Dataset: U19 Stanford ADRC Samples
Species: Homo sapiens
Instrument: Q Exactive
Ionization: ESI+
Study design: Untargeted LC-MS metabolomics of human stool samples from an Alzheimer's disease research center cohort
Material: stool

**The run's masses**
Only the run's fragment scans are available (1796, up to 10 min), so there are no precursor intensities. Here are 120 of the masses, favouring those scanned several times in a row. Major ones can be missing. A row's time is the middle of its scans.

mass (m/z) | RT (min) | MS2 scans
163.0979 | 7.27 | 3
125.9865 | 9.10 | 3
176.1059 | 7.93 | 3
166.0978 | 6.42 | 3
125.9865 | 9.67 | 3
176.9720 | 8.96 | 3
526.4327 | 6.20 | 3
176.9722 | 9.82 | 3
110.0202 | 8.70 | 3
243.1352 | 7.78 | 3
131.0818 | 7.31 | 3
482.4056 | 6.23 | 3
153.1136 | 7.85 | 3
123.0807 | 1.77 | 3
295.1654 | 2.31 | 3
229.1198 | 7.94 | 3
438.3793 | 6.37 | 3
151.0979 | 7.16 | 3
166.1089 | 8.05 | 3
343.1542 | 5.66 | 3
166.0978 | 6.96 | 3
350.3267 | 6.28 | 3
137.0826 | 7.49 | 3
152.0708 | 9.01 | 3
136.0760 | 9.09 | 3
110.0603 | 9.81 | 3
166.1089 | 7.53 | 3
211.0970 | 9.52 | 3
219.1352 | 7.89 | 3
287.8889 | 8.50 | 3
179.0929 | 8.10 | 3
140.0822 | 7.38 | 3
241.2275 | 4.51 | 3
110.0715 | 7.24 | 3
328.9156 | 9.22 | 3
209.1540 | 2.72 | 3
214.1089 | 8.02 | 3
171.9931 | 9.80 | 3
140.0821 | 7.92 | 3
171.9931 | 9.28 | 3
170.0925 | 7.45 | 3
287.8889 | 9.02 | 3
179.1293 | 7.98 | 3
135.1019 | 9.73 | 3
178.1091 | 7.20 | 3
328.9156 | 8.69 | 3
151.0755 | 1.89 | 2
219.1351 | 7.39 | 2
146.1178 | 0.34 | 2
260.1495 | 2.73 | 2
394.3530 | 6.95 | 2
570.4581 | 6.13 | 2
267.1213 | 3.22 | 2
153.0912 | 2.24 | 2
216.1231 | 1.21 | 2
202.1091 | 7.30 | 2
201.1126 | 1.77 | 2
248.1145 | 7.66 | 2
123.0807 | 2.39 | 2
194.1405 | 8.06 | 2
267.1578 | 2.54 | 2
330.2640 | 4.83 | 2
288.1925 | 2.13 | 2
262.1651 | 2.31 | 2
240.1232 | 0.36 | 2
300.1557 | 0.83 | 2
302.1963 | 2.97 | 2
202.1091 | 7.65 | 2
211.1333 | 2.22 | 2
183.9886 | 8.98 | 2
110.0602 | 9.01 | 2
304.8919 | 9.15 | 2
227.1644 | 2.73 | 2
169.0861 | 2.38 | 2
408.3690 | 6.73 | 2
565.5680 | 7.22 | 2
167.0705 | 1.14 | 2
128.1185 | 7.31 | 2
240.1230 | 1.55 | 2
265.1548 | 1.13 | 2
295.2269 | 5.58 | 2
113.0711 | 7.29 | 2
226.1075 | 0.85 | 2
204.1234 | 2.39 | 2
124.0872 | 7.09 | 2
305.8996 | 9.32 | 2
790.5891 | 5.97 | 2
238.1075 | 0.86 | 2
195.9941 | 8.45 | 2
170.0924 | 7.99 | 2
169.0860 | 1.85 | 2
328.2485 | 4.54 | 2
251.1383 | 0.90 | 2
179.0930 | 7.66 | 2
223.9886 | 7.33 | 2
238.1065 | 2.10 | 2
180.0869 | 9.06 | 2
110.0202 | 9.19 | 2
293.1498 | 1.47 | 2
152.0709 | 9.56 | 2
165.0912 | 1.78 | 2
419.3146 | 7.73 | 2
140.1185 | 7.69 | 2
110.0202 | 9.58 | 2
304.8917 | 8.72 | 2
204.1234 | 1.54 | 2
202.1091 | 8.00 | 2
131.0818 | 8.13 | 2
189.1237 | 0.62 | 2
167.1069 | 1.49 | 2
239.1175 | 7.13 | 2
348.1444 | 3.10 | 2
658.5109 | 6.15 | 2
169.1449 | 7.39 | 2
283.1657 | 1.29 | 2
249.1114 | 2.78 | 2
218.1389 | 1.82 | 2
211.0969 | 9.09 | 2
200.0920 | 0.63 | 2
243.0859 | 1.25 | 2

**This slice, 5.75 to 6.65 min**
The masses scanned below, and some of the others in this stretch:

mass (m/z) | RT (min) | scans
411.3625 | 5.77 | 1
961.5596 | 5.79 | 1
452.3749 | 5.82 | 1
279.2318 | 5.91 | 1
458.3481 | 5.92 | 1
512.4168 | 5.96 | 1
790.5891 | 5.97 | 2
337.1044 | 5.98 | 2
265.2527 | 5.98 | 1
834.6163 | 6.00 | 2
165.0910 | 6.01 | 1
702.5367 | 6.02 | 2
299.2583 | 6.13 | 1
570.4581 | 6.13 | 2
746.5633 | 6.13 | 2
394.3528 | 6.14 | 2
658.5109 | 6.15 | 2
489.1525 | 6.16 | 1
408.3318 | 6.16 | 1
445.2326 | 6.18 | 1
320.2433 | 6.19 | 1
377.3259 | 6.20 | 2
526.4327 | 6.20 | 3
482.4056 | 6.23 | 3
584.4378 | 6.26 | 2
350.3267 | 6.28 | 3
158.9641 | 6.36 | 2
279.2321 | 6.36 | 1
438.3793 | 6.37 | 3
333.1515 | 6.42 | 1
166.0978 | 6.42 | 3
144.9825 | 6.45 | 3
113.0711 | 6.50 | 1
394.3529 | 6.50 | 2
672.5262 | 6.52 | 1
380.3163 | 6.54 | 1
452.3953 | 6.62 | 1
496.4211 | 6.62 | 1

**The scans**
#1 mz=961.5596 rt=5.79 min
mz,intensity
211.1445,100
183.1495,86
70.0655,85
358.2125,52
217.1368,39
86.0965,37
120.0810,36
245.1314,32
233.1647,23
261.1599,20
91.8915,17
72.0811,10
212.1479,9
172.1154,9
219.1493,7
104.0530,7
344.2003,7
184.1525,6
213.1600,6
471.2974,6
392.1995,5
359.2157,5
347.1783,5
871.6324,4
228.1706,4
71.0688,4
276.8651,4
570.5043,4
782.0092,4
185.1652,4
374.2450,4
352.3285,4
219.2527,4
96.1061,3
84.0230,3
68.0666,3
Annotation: C51H77N8O8S+; most likely C51H76N8O8S as [M+H]+. No structure assigned. Estimated probability 0.92. Likely class: Carboxylic acids and derivatives.
Assigned peaks:
70.0655 C4H8N+
72.0811 C4H10N+
86.0965 C5H12N+
104.0530 C4H10NS+
120.0810 C8H10N+
172.1154 C9H18NS+
183.1495 C10H19N2O+
213.1600 C11H21N2O2+
217.1368 C10H21N2OS+
219.1493 C13H19N2O+
228.1706 C11H22N3O2+
233.1647 C14H21N2O+

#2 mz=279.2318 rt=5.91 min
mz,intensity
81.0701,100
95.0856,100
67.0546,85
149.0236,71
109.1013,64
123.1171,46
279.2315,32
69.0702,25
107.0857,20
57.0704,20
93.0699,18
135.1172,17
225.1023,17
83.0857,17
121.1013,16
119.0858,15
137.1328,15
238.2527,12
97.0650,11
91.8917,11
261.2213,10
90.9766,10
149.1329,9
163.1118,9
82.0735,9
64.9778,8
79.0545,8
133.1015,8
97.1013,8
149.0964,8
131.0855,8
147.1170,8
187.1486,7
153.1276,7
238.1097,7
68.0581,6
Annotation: Ion formula C18H31O2+; adduct and structure open. Estimated probability 1.00. Likely class: Fatty Acyls.
Assigned peaks:
57.0704 C4H9+
67.0546 C5H7+
69.0702 C5H9+
79.0545 C6H7+
81.0701 C6H9+
83.0857 C6H11+
93.0699 C7H9+
95.0856 C7H11+
97.0650 C6H9O+
97.1013 C7H13+
107.0857 C8H11+
109.1013 C8H13+
119.0858 C9H11+
121.1013 C9H13+
123.1171 C9H15+
131.0855 C10H11+
133.1015 C10H13+
135.1172 C10H15+
137.1328 C10H17+
147.1170 C11H15+
149.0964 C10H13O+
149.1329 C11H17+
153.1276 C10H17O+
163.1118 C11H15O+
261.2213 C18H29O+ (loss of H2O)
279.2315 C18H31O2+ precursor

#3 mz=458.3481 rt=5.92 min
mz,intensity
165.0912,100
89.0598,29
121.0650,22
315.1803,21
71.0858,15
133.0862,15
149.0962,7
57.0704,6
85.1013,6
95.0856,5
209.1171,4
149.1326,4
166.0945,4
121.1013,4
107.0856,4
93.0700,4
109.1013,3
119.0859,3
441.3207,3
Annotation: Ion formula C25H48NO6+; adduct and structure open. Estimated probability 1.00.
Assigned peaks:
57.0704 C4H9+
71.0858 C5H11+
85.1013 C6H13+
95.0856 C7H11+
121.0650 C8H9O+
121.1013 C9H13+
149.0962 C10H13O+
149.1326 C11H17+
165.0912 C10H13O2+
209.1171 C12H17O3+
315.1803 C16H27O6+

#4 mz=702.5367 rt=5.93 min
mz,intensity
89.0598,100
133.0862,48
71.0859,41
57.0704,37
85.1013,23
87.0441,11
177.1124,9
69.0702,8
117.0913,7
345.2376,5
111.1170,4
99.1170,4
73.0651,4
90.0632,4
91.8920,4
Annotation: C35H76NO12+; most likely C35H72O12 as [M+NH4]+. No structure assigned. Estimated probability 0.95. Likely class: Organooxygen compounds.
Assigned peaks:
57.0704 C4H9+
69.0702 C5H9+
71.0859 C5H11+
85.1013 C6H13+
87.0441 C4H7O2+
89.0598 C4H9O2+
117.0913 C6H13O2+
133.0862 C6H13O3+
177.1124 C8H17O4+

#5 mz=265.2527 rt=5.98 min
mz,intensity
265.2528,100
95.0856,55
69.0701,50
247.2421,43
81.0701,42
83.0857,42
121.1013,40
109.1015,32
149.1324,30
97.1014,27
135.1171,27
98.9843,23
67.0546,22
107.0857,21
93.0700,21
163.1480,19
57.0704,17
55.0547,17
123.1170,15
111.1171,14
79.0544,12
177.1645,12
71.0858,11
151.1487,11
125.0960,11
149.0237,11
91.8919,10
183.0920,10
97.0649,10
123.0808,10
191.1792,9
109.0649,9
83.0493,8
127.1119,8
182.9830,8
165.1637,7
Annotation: Ion formula C18H33O+; adduct and structure open. Estimated probability 1.00. Likely class: Fatty Acyls.
Assigned peaks:
55.0547 C4H7+
57.0704 C4H9+
67.0546 C5H7+
69.0701 C5H9+
71.0858 C5H11+
79.0544 C6H7+
81.0701 C6H9+
83.0493 C5H7O+
83.0857 C6H11+
93.0700 C7H9+
95.0856 C7H11+
97.0649 C6H9O+
97.1014 C7H13+
107.0857 C8H11+
109.0649 C7H9O+
109.1015 C8H13+
111.1171 C8H15+
121.1013 C9H13+
123.0808 C8H11O+
123.1170 C9H15+
125.0960 C8H13O+
127.1119 C8H15O+
135.1171 C10H15+
149.1324 C11H17+
151.1487 C11H19+
163.1480 C12H19+
165.1637 C12H21+
177.1645 C13H21+ (loss of C5H12O)
191.1792 C14H23+ (loss of C4H10O)
247.2421 C18H31+ (loss of H2O)
265.2528 C18H33O+ precursor

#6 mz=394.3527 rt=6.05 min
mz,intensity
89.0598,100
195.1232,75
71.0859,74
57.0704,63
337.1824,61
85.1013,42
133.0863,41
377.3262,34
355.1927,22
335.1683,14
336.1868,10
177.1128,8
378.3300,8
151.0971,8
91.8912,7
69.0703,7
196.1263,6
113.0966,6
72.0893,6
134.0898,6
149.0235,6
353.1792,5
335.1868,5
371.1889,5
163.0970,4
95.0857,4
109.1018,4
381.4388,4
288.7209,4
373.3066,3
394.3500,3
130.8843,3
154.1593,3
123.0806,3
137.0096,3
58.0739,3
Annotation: C21H48NO5+; most likely C21H44O5 as [M+NH4]+. No structure assigned. Estimated probability 0.95. Likely class: Organooxygen compounds.
Assigned peaks:
57.0704 C4H9+
69.0703 C5H9+
71.0859 C5H11+
85.1013 C6H13+
95.0857 C7H11+
113.0966 C7H13O+
151.0971 C6H15O4+
163.0970 C7H15O4+
195.1232 C8H19O5+
377.3262 C21H45O5+ (loss of NH3)
394.3500 C21H48NO5+ precursor

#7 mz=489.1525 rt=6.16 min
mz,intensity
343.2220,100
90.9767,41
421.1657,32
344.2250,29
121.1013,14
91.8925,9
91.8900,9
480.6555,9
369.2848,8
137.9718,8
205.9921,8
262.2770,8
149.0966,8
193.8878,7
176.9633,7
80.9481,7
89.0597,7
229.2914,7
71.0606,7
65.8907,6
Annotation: By mass alone: 149.0966 C10H13O+, 121.1013 C9H13+, 89.0597 C4H9O2+, 71.0606 C3H7N2+. No formula scored well. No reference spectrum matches.

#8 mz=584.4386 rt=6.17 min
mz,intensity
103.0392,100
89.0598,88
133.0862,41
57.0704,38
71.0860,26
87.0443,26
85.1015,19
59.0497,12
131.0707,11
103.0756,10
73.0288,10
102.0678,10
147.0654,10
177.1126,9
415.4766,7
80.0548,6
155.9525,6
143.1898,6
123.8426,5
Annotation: C29H62NO10+; most likely C29H58O10 as [M+NH4]+. No structure assigned. Estimated probability 0.97. Likely class: Carboxylic acids and derivatives.
Assigned peaks:
57.0704 C4H9+
59.0497 C3H7O+
71.0860 C5H11+
73.0288 C3H5O2+
85.1015 C6H13+
87.0443 C4H7O2+
89.0598 C4H9O2+
103.0392 C4H7O3+
103.0756 C5H11O2+
131.0707 C6H11O3+
133.0862 C6H13O3+
147.0654 C6H11O4+
177.1126 C8H17O4+
Chance of each structure for C29H58O10 [M+NH4]+:
CCCCCCCCCCCCCOCCOCCOCCOCCOCCOCCOCCOCC(=O)O: 50%
none of these: 50%

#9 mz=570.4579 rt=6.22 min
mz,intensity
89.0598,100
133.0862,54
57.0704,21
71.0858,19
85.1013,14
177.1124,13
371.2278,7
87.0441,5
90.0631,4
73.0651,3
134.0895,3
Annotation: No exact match. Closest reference: Polidocanol, CCCCCCCCCCCCOCCOCCOCCOCCOCCOCCOCCOCCOCCO ([M+NH4]+ 600.4681), shifted by -30.0106 (-CH2O). Formula C29H60O9, [M+NH4]+. The scaffold is a hypothesis.
Assigned peaks:
57.0704 C4H9+
71.0858 C5H11+
73.0651 C4H9O+
85.1013 C6H13+
87.0441 C4H7O2+
89.0598 C4H9O2+
133.0862 C6H13O3+
177.1124 C8H17O4+

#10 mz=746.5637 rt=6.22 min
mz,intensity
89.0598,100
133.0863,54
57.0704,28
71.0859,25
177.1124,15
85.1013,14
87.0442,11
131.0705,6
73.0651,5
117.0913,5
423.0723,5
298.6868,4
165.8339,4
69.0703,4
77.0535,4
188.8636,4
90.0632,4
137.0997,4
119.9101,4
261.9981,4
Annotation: C37H80NO13+; most likely C37H76O13 as [M+NH4]+. No structure assigned. Estimated probability 0.96. Likely class: Organooxygen compounds.
Assigned peaks:
57.0704 C4H9+
71.0859 C5H11+
73.0651 C4H9O+
85.1013 C6H13+
87.0442 C4H7O2+
89.0598 C4H9O2+
117.0913 C6H13O2+
131.0705 C6H11O3+
133.0863 C6H13O3+
177.1124 C8H17O4+

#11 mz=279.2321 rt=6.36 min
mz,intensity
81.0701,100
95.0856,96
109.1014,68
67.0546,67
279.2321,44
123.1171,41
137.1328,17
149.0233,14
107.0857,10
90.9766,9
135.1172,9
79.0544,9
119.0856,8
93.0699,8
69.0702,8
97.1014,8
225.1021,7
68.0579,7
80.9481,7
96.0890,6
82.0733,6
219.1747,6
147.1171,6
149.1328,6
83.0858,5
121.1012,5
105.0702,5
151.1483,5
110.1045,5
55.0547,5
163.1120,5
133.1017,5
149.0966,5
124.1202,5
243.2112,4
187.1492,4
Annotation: Ion formula C18H31O2+; adduct and structure open. Estimated probability 1.00. Likely class: Fatty Acyls. Possibly formed in the source.
Assigned peaks:
55.0547 C4H7+
67.0546 C5H7+
69.0702 C5H9+
79.0544 C6H7+
81.0701 C6H9+
83.0858 C6H11+
93.0699 C7H9+
95.0856 C7H11+
97.1014 C7H13+
105.0702 C8H9+
107.0857 C8H11+
109.1014 C8H13+
119.0856 C9H11+
121.1012 C9H13+
123.1171 C9H15+
133.1017 C10H13+
135.1172 C10H15+
137.1328 C10H17+
147.1171 C11H15+
149.0966 C10H13O+
149.1328 C11H17+
151.1483 C11H19+
163.1120 C11H15O+
219.1747 C15H23O+ (loss of C3H8O)
243.2112 C18H27+ (loss of 2 H2O)
279.2321 C18H31O2+ precursor

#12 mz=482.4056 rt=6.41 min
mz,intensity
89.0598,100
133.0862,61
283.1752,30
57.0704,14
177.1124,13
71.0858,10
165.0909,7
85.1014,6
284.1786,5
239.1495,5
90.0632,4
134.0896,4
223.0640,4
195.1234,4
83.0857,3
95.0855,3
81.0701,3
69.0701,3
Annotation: C25H56NO7+; most likely C25H52O7 as [M+NH4]+. No structure assigned. Estimated probability 0.90. Likely class: Organooxygen compounds.
Assigned peaks:
57.0704 C4H9+
71.0858 C5H11+
85.1014 C6H13+
165.0909 C10H13O2+
239.1495 C10H23O6+
283.1752 C12H27O7+
Chance of each structure for C25H52O7 [M+NH4]+:
CCCCCCCCCCCCCOCCOCCOCCOCCOCCOCCO: 21%
CCCCCCCCCCCC(C)OCCOCCOCCOCCOCCOCCO (in silico): 12%
CC(C)CCCCCCCCCCOCCOCCOCCOCCOCCOCCO: 3%
none of these: 64%

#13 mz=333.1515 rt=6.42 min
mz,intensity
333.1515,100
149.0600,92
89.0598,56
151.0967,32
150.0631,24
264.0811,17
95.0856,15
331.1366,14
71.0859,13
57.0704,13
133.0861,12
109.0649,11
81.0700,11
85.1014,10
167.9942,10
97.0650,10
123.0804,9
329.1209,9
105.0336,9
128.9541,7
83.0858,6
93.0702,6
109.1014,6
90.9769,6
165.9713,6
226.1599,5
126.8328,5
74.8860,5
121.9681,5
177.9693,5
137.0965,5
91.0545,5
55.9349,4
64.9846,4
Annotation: By mass alone: 151.0967 C6H15O4+, 137.0965 C9H13O+, 133.0861 C6H13O3+, 123.0804 C8H11O+, 109.1014 C8H13+, 109.0649 C7H9O+, 97.0650 C6H9O+, 95.0856 C7H11+, 93.0702 C7H9+, 91.0545 C7H7+, 89.0598 C4H9O2+, 85.1014 C6H13+, 83.0858 C6H11+, 81.0700 C6H9+, 71.0859 C5H11+, 57.0704 C4H9+. Possible markers: 89.0598 (polyethylene glycol unit). No formula scored well. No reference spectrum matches.

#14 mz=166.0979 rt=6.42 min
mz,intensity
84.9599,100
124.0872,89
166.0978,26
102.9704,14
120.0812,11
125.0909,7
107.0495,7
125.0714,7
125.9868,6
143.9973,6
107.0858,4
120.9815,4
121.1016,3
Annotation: C8H12N3O+; most likely C8H11N3O as [M+H]+. No structure assigned.

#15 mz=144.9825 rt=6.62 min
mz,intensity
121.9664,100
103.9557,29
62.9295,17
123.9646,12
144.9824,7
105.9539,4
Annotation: Reads as inorganic or metal-containing ion. Estimated probability 0.80.

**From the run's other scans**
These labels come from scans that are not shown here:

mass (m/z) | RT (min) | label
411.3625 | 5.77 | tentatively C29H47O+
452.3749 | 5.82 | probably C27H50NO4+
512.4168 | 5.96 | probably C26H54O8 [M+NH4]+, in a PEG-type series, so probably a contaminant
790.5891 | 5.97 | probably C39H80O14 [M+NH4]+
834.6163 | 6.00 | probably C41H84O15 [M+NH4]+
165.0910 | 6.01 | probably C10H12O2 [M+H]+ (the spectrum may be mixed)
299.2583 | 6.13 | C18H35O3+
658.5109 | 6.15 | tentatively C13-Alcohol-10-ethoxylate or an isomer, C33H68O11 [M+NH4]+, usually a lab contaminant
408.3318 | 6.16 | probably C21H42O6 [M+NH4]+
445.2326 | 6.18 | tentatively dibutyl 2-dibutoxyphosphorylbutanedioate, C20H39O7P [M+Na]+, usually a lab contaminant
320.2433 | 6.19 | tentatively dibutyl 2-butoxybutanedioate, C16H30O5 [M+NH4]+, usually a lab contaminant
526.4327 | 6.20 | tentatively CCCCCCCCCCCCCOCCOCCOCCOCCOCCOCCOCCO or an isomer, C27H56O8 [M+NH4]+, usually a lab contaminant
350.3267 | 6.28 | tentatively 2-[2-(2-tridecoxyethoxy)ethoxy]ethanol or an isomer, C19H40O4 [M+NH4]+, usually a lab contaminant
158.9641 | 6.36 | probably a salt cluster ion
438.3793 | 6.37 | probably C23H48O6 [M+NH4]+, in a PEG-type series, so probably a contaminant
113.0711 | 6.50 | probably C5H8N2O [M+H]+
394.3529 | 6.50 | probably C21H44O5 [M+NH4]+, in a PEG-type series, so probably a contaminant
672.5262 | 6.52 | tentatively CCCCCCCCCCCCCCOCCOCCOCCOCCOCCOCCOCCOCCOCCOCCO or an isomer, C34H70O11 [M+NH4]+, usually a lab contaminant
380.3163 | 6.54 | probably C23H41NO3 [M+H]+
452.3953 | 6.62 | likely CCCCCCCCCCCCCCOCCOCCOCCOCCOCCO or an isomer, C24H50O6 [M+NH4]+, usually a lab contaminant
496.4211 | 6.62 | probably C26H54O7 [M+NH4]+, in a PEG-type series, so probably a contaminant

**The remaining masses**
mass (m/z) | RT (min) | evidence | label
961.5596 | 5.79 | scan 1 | probably C51H76N8O8S [M+H]+
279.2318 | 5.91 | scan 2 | C18H31O2+
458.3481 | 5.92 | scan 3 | C25H48NO6+
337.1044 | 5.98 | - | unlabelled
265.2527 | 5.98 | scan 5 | C18H33O+
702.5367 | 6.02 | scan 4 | probably C35H72O12 [M+NH4]+
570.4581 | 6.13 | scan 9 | probably C29H60O9 [M+NH4]+, in a PEG-type series, so probably a contaminant
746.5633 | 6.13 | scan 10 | probably C37H76O13 [M+NH4]+
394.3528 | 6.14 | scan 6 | probably C21H44O5 [M+NH4]+, in a PEG-type series, so probably a contaminant
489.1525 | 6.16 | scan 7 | unlabelled
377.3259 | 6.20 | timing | probably [M+H]+ of the molecule that gives 394.3528 (C21H44O5), in a PEG-type series, so probably a contaminant
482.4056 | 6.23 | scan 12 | probably C25H52O7 [M+NH4]+, in a PEG-type series, so probably a contaminant
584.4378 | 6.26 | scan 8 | probably C29H58O10 [M+NH4]+
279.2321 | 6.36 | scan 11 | C18H31O2+
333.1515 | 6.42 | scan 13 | unlabelled
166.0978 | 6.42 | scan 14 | probably C8H11N3O [M+H]+
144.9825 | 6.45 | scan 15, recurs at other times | probably an inorganic or metal-containing ion (perhaps background, or a peak's tail)

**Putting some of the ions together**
- At 6.14 min, 2 masses probably come from one molecule, C21H44O5, in a PEG-type series, so probably a contaminant: 394.3528 [M+NH4]+ and 377.3259 [M+H]+.